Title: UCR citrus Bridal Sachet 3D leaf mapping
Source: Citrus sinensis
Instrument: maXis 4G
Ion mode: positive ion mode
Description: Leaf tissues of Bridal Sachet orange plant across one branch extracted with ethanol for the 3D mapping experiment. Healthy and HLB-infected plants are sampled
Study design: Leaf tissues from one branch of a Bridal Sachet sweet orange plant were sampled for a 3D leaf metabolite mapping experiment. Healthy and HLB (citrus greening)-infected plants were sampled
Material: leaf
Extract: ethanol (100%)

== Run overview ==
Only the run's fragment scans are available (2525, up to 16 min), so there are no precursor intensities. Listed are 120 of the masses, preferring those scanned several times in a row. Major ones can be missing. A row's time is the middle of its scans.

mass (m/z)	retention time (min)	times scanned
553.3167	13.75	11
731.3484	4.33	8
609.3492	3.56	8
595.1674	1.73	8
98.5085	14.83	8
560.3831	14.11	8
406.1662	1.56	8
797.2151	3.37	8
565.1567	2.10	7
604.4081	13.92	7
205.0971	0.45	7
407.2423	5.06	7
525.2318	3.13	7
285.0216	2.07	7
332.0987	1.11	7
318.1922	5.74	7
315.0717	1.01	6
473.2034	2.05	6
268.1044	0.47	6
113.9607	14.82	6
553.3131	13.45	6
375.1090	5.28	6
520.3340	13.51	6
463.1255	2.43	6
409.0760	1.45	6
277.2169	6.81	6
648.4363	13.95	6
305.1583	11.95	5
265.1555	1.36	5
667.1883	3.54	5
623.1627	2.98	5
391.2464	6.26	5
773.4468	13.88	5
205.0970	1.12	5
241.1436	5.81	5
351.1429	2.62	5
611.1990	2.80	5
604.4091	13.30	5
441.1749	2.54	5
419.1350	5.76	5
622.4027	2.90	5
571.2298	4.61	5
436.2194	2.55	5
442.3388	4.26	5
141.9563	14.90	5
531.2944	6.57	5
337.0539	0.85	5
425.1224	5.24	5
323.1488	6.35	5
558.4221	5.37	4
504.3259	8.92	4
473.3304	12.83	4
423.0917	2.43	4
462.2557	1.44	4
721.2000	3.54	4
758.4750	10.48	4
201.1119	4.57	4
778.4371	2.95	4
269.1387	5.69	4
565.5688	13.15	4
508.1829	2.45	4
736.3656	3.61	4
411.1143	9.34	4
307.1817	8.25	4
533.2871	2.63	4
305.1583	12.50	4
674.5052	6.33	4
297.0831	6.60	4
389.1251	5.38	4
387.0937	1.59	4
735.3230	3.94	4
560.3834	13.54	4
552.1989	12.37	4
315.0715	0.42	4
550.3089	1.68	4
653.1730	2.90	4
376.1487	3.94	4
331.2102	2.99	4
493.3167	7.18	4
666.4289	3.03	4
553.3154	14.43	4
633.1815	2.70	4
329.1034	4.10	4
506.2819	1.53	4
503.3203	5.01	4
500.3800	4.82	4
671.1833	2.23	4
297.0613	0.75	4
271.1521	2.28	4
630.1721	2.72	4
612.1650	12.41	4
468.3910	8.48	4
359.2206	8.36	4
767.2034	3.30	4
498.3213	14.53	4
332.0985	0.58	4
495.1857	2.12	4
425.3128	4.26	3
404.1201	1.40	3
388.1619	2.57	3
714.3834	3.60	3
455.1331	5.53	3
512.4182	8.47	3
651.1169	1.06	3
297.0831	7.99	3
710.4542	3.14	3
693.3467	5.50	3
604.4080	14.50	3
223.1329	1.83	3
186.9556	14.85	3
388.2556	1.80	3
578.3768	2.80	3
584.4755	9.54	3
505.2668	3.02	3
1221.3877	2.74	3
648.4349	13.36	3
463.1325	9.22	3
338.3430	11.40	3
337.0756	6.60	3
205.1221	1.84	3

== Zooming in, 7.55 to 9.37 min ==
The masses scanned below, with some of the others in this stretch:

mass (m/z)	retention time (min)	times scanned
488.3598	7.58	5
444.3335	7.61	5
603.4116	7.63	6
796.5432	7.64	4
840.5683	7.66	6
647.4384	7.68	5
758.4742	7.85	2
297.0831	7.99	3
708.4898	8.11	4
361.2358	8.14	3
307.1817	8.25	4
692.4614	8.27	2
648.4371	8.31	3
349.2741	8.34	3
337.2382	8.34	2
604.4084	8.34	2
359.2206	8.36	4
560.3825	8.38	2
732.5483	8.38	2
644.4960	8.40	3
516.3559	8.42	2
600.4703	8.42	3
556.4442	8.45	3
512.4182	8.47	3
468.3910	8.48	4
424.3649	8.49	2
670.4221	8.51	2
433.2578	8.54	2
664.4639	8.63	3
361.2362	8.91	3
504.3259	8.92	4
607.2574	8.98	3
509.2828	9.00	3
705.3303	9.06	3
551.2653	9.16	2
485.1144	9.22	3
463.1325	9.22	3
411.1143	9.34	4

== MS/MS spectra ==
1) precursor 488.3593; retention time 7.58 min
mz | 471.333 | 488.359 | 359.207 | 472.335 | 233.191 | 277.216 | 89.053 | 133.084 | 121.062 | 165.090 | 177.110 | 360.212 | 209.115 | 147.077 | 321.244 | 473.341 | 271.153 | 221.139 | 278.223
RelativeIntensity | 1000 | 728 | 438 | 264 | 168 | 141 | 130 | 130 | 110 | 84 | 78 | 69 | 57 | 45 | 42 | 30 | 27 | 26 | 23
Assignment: [M+NH4]+ of C26H46O7, probably CC(C)(C)CC(C)(C)c1ccc(OCCOCCOCCOCCOCCOCCO)cc1. Confidence 0.76. Likely class: Benzene and substituted derivatives.
Chance of each structure for C26H46O7 [M+NH4]+: CC(C)(C)CC(C)(C)c1ccc(OCCOCCOCCOCCOCCOCCO)cc1: 76%; other: 24%
Peak assignments: m/z 488.359 precursor; m/z 471.333 C26H47O7+ (NH3 lost); m/z 359.207 C18H31O7+ (*c1ccc(OCCOCCOCCOCCOCCOCCO)cc1); m/z 233.191 C16H25O+ (*CCOc1ccc(C(C)(C)CC(C)(C)C)cc1); m/z 209.115 C12H17O3+; m/z 165.090 C10H13O2+

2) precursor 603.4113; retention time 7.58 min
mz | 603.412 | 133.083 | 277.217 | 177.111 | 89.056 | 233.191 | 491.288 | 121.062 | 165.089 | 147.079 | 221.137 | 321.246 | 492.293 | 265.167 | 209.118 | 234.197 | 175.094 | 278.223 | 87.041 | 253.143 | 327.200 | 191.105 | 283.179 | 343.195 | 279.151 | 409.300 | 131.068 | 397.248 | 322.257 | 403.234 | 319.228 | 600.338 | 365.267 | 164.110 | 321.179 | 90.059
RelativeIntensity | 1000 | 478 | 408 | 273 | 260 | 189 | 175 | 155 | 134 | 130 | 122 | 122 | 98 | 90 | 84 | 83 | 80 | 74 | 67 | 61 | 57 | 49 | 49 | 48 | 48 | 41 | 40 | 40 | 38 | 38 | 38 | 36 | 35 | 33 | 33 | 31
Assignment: Ion C32H59O10+, likely [M+H]+ of C32H58O10; structure open. A better scan would help confirm this. Confidence 0.89.
Chance of each structure for C32H58O10 [M+H]+: Igepal CA, CC(C)(C)CC(C)(C)c1ccc(OCCOCCOCCOCCOCCOCCOCCOCCOCCO)cc1: 21%; other: 79%
Peak assignments: m/z 603.412 precursor; m/z 491.288 C24H43O10+; m/z 403.234 C20H35O8+; m/z 365.267 C22H37O4+; m/z 343.195 C14H31O9+; m/z 327.200 C14H31O8+; m/z 319.228 C20H31O3+; m/z 277.217 C18H29O2+; m/z 253.143 C14H21O4+; m/z 233.191 C16H25O+; m/z 221.137 C10H21O5+; m/z 209.118 C12H17O3+; m/z 191.105 C12H15O2+; m/z 177.111 C8H17O4+; m/z 147.079 C10H11O+

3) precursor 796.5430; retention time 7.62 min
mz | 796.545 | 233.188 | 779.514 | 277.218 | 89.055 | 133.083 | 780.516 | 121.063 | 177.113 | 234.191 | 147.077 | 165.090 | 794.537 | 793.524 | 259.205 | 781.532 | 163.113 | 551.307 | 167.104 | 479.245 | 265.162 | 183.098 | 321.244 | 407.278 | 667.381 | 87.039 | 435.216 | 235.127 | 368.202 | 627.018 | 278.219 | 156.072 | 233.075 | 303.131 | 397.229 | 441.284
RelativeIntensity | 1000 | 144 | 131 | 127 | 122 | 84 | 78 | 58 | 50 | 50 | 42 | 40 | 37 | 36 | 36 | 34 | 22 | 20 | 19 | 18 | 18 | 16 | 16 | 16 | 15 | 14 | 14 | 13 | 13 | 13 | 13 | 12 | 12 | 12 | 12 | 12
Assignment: Composition C40H78NO14+; not identified further. Confidence 0.96.
Peak assignments: m/z 796.545 precursor; m/z 779.514 C40H75O14+ (NH3 lost); m/z 551.307 C26H47O12+; m/z 479.245 C22H39O11+; m/z 435.216 C27H31O5+; m/z 407.278 C24H39O5+; m/z 277.218 C18H29O2+; m/z 265.162 C12H25O6+; m/z 259.205 C18H27O+; m/z 233.188 C16H25O+; m/z 165.090 C10H13O2+; m/z 121.063 C8H9O+

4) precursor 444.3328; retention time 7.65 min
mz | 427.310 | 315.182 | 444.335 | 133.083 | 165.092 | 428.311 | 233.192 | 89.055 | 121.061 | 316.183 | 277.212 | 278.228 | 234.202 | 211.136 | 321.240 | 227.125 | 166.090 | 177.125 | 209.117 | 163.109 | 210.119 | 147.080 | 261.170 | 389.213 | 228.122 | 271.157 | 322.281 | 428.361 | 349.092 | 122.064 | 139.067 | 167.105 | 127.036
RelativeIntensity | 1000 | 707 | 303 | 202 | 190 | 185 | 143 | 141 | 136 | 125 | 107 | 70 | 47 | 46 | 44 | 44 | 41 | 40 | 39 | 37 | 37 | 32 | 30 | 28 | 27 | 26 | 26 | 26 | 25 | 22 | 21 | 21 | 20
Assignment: Composition C24H46NO6+; not identified further. A better scan would help confirm this.

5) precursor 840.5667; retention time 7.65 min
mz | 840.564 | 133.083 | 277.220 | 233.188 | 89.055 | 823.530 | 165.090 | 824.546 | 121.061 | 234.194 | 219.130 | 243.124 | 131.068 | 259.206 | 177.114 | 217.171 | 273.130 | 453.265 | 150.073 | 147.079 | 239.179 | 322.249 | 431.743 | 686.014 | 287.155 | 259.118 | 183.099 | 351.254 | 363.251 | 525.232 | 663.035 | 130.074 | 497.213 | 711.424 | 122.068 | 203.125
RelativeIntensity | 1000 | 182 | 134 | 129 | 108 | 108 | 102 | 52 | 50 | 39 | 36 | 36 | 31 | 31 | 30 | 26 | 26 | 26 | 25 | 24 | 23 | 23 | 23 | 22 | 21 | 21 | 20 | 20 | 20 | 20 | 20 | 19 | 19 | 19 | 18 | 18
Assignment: Composition C42H82NO15+; not identified further. A better scan would help confirm this.

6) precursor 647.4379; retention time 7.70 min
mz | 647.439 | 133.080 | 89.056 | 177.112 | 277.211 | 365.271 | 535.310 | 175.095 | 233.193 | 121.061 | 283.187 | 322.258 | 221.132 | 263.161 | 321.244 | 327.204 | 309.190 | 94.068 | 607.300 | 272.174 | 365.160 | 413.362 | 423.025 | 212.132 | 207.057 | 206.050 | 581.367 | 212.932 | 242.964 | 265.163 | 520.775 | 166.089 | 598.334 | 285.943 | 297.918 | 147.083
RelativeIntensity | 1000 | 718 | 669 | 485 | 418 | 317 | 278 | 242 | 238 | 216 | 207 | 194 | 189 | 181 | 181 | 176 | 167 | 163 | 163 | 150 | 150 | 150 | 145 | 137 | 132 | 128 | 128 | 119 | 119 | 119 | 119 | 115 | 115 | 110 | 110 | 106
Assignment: Best ion formula, uncertain: C34H63O11+. A better scan would help confirm this. Much of the strong signal is not assigned to this ion.

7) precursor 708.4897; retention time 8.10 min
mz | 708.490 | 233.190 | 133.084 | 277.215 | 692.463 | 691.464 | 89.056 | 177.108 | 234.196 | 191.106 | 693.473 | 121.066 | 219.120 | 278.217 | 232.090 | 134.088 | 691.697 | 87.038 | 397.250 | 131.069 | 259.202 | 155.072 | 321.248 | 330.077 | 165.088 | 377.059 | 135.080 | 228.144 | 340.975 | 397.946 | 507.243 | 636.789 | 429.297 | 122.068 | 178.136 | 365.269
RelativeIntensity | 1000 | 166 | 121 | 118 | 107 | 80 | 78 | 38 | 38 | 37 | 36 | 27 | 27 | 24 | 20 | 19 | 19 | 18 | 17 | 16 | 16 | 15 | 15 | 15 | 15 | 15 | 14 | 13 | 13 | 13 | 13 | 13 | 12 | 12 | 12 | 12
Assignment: Ion C36H70NO12+, likely [M+NH4]+ of C36H66O12; structure open. Confidence 0.93.
Chance of each structure for C36H66O12 [M+NH4]+: Octoxynol-11, CC(C)(C)CC(C)(C)c1ccc(OCCOCCOCCOCCOCCOCCOCCOCCOCCOCCOCCO)cc1: 51%; CCCCCCCCc1ccc(OCCOCCOCCOCCOCCOCCOCCOCCOCCOCCOCCO)cc1: 11%; other: 38%
Peak assignments: m/z 708.490 precursor; m/z 691.464 C36H67O12+ (NH3 lost); m/z 365.269 C22H37O4+; m/z 277.215 C18H29O2+; m/z 259.202 C18H27O+; m/z 233.190 C16H25O+; m/z 219.120 C10H19O5+; m/z 191.106 C12H15O2+; m/z 135.080 C9H11O+; m/z 133.084 C6H13O3+; m/z 131.069 C6H11O3+

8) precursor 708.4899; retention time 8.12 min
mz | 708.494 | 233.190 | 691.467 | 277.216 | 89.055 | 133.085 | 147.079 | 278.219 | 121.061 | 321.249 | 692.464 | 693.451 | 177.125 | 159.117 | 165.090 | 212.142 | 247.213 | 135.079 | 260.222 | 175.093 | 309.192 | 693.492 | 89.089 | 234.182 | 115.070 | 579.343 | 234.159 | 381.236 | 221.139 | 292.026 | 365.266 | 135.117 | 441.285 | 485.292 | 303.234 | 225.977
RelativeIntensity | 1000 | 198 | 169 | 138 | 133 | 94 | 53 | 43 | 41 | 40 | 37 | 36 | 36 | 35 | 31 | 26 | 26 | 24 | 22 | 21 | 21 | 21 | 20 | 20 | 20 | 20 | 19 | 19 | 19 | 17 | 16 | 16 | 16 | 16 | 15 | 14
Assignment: Composition C36H70NO12+; not identified further. Confidence 0.98.
Peak assignments: m/z 708.494 precursor; m/z 691.467 C36H67O12+ (NH3 lost); m/z 485.292 C22H45O11+; m/z 365.266 C22H37O4+; m/z 309.192 C14H29O7+; m/z 292.026 C9H10NO10+; m/z 277.216 C18H29O2+; m/z 260.222 C14H30NO3+; m/z 233.190 C16H25O+; m/z 221.139 C10H21O5+; m/z 212.142 C15H18N+; m/z 165.090 C10H13O2+; m/z 159.117 C12H15+; m/z 147.079 C10H11O+; m/z 135.117 C10H15+; m/z 135.079 C9H11O+; m/z 133.085 C6H13O3+

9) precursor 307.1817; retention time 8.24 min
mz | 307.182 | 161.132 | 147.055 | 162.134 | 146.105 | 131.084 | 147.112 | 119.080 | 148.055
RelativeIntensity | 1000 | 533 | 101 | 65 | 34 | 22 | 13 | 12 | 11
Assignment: Level 2: Fenazaquin | C20H22N2O | [M+H]+ | c1ccc2c(OCCc3ccc(C(C)(C)C)cc3)ncnc2c1.
Peak assignments: m/z 307.182 precursor; m/z 161.132 C12H17+ (*CCc1ccc(C(C)(C)C)cc1); m/z 147.055 C8H7N2O+ (*Oc1ncnc2ccccc12); m/z 131.084 C10H11+

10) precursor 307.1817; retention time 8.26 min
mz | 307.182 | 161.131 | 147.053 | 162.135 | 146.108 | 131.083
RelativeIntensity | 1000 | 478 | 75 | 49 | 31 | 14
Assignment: [M+H]+ of Fenazaquin (C20H22N2O); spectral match. c12ccccc1c(OCCc1ccc(C(C)(C)C)cc1)ncn2. Belongs to Organoheterocyclic compounds > Diazanaphthalenes.
Peak assignments: m/z 307.182 precursor; m/z 161.131 C12H17+ (*CCc1ccc(C(C)(C)C)cc1); m/z 147.053 C8H7N2O+ (*Oc1ncnc2ccccc12)

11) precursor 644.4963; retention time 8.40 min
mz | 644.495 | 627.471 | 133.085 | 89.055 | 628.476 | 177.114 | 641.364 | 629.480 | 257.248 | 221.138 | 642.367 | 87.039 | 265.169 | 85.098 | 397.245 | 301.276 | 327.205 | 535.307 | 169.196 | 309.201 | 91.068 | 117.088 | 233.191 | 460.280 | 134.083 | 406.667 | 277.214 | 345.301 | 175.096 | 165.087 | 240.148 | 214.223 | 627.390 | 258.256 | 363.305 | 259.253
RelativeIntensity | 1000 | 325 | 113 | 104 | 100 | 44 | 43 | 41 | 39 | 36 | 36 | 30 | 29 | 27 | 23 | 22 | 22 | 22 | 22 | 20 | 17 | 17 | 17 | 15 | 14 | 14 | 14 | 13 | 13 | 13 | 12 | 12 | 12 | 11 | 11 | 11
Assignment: Ion C32H70NO11+, likely [M+NH4]+ of C32H66O11; structure open. Confidence 0.93. Likely class: Organooxygen compounds.
Chance of each structure for C32H66O11 [M+NH4]+: CCCCCCCCCCCCOCCOCCOCCOCCOCCOCCOCCOCCOCCOCCO: 51%; other: 49%
Peak assignments: m/z 644.495 precursor; m/z 627.471 C32H67O11+ (NH3 lost); m/z 345.301 C20H41O4+; m/z 277.214 C18H29O2+; m/z 257.248 C16H33O2+; m/z 221.138 C10H21O5+; m/z 175.096 C8H15O4+; m/z 169.196 C12H25+; m/z 133.085 C6H13O3+

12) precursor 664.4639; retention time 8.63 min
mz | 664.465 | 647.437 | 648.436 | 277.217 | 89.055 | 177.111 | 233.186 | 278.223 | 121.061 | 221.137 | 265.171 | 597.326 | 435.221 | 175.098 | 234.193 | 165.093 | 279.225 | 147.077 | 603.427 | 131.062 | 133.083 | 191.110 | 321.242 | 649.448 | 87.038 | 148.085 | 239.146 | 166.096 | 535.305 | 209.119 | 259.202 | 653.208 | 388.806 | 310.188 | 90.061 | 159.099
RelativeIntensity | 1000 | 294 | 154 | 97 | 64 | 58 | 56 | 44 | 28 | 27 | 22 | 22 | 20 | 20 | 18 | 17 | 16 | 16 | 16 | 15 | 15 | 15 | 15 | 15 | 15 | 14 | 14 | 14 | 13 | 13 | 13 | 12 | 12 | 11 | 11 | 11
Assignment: Composition C34H66NO11+; not identified further. Confidence 0.99. Likely class: Benzene and substituted derivatives.
Peak assignments: m/z 664.465 precursor; m/z 648.436 C33H62NO11+ (CH4 lost); m/z 647.437 C34H63O11+ (NH3 lost); m/z 535.305 C26H47O11+; m/z 435.221 C20H35O10+; m/z 321.242 C20H33O3+; m/z 277.217 C18H29O2+; m/z 259.202 C18H27O+; m/z 239.146 C10H23O6+; m/z 221.137 C10H21O5+; m/z 177.111 C8H17O4+

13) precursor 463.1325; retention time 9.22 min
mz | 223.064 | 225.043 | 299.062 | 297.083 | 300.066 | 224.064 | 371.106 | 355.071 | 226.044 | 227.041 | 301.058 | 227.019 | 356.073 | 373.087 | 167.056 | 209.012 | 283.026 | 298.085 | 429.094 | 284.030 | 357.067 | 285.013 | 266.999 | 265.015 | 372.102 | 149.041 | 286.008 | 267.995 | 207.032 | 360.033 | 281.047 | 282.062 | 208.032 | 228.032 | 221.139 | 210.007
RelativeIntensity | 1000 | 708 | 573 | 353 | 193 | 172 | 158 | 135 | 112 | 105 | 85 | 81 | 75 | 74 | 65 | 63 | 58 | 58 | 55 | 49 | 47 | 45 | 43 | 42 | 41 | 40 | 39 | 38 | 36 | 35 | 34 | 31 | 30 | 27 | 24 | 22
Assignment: Likely siloxane background ion. Confidence 0.92.

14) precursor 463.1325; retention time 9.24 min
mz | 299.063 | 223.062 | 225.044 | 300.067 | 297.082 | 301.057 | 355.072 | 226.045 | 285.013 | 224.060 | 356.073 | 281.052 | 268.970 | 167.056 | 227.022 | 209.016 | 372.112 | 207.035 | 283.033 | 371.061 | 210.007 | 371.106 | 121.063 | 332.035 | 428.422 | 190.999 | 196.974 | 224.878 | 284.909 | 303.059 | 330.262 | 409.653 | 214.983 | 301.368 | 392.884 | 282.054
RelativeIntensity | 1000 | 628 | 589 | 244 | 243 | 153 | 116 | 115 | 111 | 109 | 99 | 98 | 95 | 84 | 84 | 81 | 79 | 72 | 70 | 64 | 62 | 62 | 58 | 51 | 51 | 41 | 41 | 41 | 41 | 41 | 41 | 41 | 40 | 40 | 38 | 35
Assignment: Likely siloxane background ion. Confidence 0.92.

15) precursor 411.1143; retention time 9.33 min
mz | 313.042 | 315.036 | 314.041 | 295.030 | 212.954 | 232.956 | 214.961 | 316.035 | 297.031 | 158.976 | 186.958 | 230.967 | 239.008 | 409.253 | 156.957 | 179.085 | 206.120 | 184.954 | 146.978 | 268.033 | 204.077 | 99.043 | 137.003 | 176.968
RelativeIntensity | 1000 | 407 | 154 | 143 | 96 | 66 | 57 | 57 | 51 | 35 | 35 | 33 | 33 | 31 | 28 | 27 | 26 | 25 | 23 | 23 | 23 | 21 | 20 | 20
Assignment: Best ion formula, uncertain: C21H25Cl2O4+.

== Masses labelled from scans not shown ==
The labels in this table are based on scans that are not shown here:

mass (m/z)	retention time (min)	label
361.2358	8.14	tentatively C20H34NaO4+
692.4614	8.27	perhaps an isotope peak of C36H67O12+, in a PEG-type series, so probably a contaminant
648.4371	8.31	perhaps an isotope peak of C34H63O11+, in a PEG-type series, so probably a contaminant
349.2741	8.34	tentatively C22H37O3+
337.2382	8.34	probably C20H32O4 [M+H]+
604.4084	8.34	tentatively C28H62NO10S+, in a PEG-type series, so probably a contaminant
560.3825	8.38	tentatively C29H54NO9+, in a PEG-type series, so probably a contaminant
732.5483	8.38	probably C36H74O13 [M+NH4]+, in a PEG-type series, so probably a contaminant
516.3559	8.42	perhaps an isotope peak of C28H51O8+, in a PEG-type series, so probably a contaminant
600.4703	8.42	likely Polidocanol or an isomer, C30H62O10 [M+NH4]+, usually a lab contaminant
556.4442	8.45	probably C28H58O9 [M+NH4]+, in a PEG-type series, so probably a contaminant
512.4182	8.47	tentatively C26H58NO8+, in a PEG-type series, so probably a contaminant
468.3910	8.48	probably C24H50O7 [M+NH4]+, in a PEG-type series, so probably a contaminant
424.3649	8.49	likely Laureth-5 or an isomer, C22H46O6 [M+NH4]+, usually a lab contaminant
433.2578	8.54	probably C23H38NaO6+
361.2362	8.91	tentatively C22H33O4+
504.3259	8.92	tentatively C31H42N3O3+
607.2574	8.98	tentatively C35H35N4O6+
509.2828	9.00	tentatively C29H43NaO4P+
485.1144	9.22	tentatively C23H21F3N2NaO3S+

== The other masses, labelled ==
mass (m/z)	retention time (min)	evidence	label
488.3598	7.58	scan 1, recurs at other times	likely CC(C)(C)CC(C)(C)c1ccc(OCCOCCOCCOCCOCCOCCO)cc1, C26H46O7 [M+NH4]+, usually a lab contaminant (perhaps background, or a peak's tail)
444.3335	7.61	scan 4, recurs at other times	probably C24H46NO6+ (perhaps background, or a peak's tail)
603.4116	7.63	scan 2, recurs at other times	probably C32H58O10 [M+H]+ (perhaps background, or a peak's tail)
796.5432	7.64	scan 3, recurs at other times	C40H78NO14+ (perhaps background, or a peak's tail)
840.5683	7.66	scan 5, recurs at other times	probably C42H82NO15+ (perhaps background, or a peak's tail)
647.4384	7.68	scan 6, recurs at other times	tentatively C34H63O11+ (the spectrum may be mixed) (perhaps background, or a peak's tail)
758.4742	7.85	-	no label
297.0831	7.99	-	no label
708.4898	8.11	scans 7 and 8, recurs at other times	probably C36H66O12 [M+NH4]+ (perhaps background, or a peak's tail)
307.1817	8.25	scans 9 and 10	putatively Fenazaquin, C20H22N2O [M+H]+
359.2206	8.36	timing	probably [M+Na]+ of the molecule that gives 337.2382 (C20H32O4)
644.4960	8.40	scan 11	probably C32H66O11 [M+NH4]+, in a PEG-type series, so probably a contaminant
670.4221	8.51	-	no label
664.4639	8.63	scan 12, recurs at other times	C34H66NO11+ (perhaps background, or a peak's tail)
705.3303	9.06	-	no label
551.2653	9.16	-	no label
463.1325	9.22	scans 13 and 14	probably a siloxane background ion
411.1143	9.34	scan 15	tentatively C21H25Cl2O4+

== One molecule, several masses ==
- At 8.34 min, 2 masses probably come from one molecule, C20H32O4: 337.2382 [M+H]+ and 359.2206 [M+Na]+.